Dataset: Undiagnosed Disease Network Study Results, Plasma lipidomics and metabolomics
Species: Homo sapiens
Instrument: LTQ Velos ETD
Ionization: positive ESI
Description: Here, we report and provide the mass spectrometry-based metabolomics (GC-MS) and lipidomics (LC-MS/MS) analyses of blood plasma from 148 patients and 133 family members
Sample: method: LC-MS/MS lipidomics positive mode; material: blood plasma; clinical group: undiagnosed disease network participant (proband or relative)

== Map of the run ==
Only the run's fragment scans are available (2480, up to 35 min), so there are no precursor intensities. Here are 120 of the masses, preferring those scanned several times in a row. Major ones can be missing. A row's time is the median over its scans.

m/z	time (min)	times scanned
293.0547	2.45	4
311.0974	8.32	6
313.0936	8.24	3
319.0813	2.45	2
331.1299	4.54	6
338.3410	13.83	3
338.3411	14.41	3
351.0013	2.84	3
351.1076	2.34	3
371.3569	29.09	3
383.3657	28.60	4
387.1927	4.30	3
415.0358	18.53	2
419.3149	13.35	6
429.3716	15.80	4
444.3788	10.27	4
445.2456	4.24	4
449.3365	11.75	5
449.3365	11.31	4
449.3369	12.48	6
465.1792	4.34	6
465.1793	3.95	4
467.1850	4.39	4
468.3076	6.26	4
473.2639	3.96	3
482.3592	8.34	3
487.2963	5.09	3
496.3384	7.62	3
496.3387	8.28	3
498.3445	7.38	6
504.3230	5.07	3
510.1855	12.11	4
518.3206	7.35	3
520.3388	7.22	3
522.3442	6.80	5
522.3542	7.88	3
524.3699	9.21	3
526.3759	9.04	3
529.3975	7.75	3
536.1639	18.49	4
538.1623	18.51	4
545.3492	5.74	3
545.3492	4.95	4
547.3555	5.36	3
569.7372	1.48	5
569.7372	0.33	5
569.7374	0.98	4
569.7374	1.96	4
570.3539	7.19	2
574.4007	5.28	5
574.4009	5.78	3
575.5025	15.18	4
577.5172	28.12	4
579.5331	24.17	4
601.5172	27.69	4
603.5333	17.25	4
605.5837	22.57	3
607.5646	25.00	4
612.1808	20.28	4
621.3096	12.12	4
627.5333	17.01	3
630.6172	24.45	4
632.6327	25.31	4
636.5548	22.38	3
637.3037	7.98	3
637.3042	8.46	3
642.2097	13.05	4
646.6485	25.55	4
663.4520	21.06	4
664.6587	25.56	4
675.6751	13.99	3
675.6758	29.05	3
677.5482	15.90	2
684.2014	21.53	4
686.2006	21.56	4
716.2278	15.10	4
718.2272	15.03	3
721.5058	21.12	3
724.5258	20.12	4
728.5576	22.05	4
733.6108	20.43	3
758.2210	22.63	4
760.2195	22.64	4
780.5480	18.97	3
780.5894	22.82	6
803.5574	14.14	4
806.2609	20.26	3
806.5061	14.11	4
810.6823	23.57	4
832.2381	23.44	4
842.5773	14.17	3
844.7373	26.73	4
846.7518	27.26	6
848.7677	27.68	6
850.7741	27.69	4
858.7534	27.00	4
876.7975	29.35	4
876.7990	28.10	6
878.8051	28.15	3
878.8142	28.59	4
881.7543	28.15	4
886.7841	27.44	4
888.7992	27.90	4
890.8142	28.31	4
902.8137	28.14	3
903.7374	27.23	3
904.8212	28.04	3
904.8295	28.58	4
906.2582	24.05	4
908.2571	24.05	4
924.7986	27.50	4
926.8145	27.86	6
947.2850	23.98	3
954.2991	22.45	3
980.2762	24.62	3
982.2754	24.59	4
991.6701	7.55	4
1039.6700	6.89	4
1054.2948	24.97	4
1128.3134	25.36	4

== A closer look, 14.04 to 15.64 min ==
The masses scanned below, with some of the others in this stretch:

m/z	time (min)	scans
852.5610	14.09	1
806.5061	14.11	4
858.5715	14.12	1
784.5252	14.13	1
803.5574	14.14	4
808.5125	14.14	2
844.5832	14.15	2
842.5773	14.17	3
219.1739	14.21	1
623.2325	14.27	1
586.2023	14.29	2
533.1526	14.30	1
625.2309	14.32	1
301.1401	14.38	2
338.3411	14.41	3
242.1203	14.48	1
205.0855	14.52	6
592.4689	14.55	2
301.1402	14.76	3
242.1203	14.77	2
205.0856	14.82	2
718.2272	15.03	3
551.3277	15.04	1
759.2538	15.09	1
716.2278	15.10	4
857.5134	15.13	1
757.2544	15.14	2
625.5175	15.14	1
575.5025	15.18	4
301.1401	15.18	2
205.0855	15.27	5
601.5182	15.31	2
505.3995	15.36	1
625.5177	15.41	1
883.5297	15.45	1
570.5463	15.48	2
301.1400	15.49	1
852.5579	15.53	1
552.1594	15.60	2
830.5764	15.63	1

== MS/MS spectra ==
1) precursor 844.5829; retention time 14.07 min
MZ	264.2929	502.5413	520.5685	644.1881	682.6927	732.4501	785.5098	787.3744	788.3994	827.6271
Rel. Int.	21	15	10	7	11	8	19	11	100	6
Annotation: Ion formula probably C49H83NO8P+. This scan alone may not settle the call. Some main peaks are unassigned, so the spectrum may be mixed.

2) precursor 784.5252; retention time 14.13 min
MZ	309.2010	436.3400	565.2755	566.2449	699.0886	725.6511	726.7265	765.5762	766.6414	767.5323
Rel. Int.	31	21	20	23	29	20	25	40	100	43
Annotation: Ion formula probably C48H70N3O6+. Another ion of the same compound would help confirm this. Some main peaks are unassigned, so the spectrum may be mixed.

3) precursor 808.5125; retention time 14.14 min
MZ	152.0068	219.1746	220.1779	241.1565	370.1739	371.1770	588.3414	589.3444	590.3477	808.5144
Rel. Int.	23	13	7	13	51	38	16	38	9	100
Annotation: Ion formula probably C48H69N3NaO6+. What was isolated is the M+2 isotope of that ion.

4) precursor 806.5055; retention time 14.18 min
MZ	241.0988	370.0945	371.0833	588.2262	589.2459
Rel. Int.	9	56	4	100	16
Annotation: Ion formula probably C48H69N3NaO6+. This scan alone may not settle the call. Some main peaks are unassigned, so the spectrum may be mixed.

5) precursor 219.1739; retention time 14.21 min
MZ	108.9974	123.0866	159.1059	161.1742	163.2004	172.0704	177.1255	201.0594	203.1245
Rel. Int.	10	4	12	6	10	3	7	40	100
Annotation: The ion is C15H23O+. This scan alone may not settle the call. Some main peaks are unassigned, so the spectrum may be mixed.

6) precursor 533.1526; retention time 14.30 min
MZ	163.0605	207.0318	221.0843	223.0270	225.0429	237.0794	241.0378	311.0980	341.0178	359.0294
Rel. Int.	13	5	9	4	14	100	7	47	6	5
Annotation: Ranked ion formulas (unconfirmed): C20H29N4O11S+, score 0.17.

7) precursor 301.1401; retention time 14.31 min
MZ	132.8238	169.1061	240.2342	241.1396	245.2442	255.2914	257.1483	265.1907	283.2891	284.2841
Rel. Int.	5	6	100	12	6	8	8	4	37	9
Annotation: The ion is C16H22NaO4+. Another ion of the same compound would help confirm this.

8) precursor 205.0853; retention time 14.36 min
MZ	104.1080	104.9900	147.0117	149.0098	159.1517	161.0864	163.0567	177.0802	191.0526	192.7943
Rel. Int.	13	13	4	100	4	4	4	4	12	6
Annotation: The ion is C12H13O3+. This scan alone may not settle the call. Some main peaks are unassigned, so the spectrum may be mixed.

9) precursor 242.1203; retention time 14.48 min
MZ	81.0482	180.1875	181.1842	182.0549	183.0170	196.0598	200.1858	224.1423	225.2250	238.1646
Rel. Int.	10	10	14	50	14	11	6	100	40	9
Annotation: Ion formula probably C12H20NO2S+. This scan alone may not settle the call. Some main peaks are unassigned, so the spectrum may be mixed.

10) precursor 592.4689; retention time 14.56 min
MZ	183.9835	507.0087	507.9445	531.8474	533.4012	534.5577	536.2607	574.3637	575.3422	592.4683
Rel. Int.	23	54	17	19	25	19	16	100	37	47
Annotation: The ion is C32H67NO6P+. This scan alone may not settle the call. Some main peaks are unassigned, so the spectrum may be mixed.

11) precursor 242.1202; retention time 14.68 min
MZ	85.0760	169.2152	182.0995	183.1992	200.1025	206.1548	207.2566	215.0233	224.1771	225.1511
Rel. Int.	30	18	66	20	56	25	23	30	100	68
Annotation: Ion formula probably C12H20NO2S+. This scan alone may not settle the call. Some main peaks are unassigned, so the spectrum may be mixed.

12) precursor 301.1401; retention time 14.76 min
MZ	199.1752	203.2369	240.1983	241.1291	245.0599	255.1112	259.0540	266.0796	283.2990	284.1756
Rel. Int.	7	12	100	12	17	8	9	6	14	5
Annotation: Ion formula probably C16H22NaO4+. This scan alone may not settle the call.

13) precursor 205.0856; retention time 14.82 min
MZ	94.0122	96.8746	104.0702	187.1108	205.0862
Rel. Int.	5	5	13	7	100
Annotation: Ion formula probably C12H13O3+.

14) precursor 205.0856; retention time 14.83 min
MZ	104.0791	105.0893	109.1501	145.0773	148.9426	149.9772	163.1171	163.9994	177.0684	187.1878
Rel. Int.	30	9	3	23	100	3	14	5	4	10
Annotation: Ion formula probably C12H13O3+. This scan alone may not settle the call. Some main peaks are unassigned, so the spectrum may be mixed.

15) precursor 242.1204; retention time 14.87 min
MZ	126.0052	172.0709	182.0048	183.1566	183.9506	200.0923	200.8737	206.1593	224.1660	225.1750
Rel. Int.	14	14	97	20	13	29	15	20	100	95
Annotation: Ion formula probably C12H20NO2S+. This scan alone may not settle the call. Some main peaks are unassigned, so the spectrum may be mixed.

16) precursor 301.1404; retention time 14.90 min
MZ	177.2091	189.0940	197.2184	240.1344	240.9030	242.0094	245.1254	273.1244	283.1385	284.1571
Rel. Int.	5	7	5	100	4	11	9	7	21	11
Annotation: Ion formula probably C16H22NaO4+.

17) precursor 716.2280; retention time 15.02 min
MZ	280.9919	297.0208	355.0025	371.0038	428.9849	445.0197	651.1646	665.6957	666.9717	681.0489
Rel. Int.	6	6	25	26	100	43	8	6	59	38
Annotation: Reads as siloxane background ion. This scan alone may not settle the call.

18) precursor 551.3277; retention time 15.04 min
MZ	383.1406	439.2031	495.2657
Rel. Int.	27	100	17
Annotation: Tentatively bis(2,4-ditert-butylphenyl) phenyl phosphate, CC(C)(C)c1ccc(OP(=O)(Oc2ccccc2)Oc2ccc(C(C)(C)C)cc2C(C)(C)C)c(C(C)(C)C)c1 (C34H47O4P, [M+H]+).
Chance of each structure for C34H47O4P [M+H]+:
  0.55 bis(2,4-ditert-butylphenyl) phenyl phosphate, CC(C)(C)c1ccc(OP(=O)(Oc2ccccc2)Oc2ccc(C(C)(C)C)cc2C(C)(C)C)c(C(C)(C)C)c1
  0.45 not listed
Fragment ions:
  383.1406 C22H24O4P+
  439.2031 C26H32O4P+
  495.2657 C30H40O4P+ (loss of C4H8)

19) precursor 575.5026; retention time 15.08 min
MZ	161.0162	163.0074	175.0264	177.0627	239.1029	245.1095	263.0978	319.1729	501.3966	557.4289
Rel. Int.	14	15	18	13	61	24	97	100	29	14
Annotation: The ion is C37H67O4+. This scan alone may not settle the call. Some main peaks are unassigned, so the spectrum may be mixed.

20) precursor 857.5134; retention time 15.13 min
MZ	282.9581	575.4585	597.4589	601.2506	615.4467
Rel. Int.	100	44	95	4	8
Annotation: The ion is C43H79NaO13P+. Likely class: Glycerophospholipids. This scan alone may not settle the call.
Fragment ions:
  575.4585 C36H64O3P+
  597.4589 C31H65O10+
  615.4467 C34H63O9+

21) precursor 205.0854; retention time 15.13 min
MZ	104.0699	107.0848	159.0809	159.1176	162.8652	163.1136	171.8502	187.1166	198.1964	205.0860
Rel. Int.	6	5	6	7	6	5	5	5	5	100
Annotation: Ion formula probably C12H13O3+.

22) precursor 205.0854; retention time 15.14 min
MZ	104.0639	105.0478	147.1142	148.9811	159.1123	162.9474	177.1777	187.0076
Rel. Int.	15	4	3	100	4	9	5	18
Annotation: The ion is C12H13O3+. This scan alone may not settle the call. Some main peaks are unassigned, so the spectrum may be mixed.

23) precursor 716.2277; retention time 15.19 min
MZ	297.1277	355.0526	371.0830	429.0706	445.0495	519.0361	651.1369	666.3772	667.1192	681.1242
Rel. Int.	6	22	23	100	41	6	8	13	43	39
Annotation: Reads as siloxane background ion. This scan alone may not settle the call.

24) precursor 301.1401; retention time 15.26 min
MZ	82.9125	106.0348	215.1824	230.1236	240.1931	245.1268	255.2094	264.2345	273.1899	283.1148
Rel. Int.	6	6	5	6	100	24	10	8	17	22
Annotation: The ion is C16H22NaO4+. Another ion of the same compound would help confirm this.

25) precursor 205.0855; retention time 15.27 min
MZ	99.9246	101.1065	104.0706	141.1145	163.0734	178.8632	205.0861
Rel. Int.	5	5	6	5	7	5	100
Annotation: Ion formula probably C12H13O3+. This scan alone may not settle the call.

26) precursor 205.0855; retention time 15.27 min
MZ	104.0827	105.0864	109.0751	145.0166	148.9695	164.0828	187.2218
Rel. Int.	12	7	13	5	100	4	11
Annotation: Ion formula probably C12H13O3+. This scan alone may not settle the call. Some main peaks are unassigned, so the spectrum may be mixed.

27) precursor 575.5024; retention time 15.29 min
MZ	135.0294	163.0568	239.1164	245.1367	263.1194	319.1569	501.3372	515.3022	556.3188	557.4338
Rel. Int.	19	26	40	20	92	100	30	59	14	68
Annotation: The ion is C37H67O4+. This scan alone may not settle the call. Some main peaks are unassigned, so the spectrum may be mixed.

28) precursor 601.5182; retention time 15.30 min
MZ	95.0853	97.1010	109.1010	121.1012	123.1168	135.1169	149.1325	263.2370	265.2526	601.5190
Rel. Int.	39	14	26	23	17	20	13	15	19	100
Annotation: Likely formula C39H70O5 ([M+H-H2O]+, ion C39H69O4+).
Fragment ions:
  95.0853 C7H11+
  97.1010 C7H13+
  109.1010 C8H13+
  121.1012 C9H13+
  123.1168 C9H15+
  135.1169 C10H15+
  149.1325 C11H17+
  263.2370 C18H31O+
  265.2526 C18H33O+
  601.5190 precursor

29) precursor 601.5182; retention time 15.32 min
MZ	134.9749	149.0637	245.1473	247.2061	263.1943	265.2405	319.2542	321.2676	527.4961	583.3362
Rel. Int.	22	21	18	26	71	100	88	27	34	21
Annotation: Ion formula probably C39H69O4+. This scan alone may not settle the call. Some main peaks are unassigned, so the spectrum may be mixed.

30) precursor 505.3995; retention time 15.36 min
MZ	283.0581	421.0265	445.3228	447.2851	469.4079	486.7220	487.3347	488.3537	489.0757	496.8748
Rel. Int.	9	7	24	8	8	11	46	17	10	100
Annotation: Ion formula probably C30H53N2O4+. This scan alone may not settle the call. Some main peaks are unassigned, so the spectrum may be mixed.

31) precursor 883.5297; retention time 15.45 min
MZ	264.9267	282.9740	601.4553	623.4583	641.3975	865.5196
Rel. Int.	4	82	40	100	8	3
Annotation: Ion formula probably C47H80O13P+. This scan alone may not settle the call.

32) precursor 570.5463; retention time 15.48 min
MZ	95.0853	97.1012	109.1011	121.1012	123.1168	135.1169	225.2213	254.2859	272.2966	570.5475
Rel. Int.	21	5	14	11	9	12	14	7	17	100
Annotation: Low-mass fragments fit 135.1169 C10H15+, 123.1168 C9H15+, 121.1012 C9H13+, 109.1011 C8H13+, 97.1012 C7H13+, 95.0853 C7H11+.

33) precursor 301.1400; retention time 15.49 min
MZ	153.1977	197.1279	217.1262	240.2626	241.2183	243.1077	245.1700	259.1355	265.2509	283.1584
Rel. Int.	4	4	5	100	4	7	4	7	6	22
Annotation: The ion is C16H22NaO4+. Another ion of the same compound would help confirm this.

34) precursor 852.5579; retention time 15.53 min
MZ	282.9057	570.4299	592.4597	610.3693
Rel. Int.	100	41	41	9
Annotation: Ion formula probably C43H83NO13P+. Another ion of the same compound would help confirm this. Some main peaks are unassigned, so the spectrum may be mixed.

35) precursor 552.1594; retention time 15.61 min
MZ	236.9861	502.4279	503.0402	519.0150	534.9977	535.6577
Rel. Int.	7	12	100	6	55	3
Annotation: Reads as siloxane background ion. This scan alone may not settle the call.

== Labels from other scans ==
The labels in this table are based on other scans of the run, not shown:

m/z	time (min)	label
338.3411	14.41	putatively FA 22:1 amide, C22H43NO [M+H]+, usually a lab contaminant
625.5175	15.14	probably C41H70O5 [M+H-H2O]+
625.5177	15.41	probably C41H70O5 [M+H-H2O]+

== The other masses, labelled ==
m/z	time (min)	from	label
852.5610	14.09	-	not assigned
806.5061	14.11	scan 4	tentatively C48H69N3NaO6+ (the spectrum may be mixed)
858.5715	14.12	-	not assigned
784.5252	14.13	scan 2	tentatively C48H70N3O6+ (the spectrum may be mixed)
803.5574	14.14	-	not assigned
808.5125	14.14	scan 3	perhaps an isotope peak of C48H69N3NaO6+
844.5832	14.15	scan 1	tentatively C49H83NO8P+ (the spectrum may be mixed)
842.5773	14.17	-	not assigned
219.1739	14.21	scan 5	probably C15H23O+ (the spectrum may be mixed)
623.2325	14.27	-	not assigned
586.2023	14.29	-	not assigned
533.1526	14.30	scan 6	not assigned
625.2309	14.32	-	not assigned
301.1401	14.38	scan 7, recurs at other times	probably C16H22NaO4+ (perhaps background, or a peak's tail)
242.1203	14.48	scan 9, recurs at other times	tentatively C12H20NO2S+ (the spectrum may be mixed) (perhaps background, or a peak's tail)
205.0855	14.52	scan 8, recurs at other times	probably C12H13O3+ (the spectrum may be mixed) (perhaps background, or a peak's tail)
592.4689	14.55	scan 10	probably C32H67NO6P+ (the spectrum may be mixed)
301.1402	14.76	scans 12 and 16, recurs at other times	tentatively C16H22NaO4+ (perhaps background, or a peak's tail)
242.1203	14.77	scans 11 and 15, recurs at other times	tentatively C12H20NO2S+ (the spectrum may be mixed) (perhaps background, or a peak's tail)
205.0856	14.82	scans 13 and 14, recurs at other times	tentatively C12H13O3+ (perhaps background, or a peak's tail)
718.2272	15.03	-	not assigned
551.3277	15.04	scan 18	tentatively bis(2,4-ditert-butylphenyl) phenyl phosphate, C34H47O4P [M+H]+, usually a lab contaminant
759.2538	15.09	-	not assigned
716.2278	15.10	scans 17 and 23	probably a siloxane background ion
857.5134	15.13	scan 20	probably C43H79NaO13P+
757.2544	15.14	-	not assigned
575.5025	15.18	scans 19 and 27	probably C37H67O4+ (the spectrum may be mixed)
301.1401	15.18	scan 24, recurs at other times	probably C16H22NaO4+ (perhaps background, or a peak's tail)
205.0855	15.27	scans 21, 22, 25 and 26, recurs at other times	tentatively C12H13O3+ (perhaps background, or a peak's tail)
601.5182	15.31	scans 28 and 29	probably C39H70O5 [M+H-H2O]+
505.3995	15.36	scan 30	tentatively C30H53N2O4+ (the spectrum may be mixed)
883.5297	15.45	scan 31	tentatively C47H80O13P+
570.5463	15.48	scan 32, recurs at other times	not assigned (perhaps background, or a peak's tail)
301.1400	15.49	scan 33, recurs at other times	probably C16H22NaO4+ (perhaps background, or a peak's tail)
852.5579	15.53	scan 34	tentatively C43H83NO13P+ (the spectrum may be mixed)
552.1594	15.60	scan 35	probably a siloxane background ion
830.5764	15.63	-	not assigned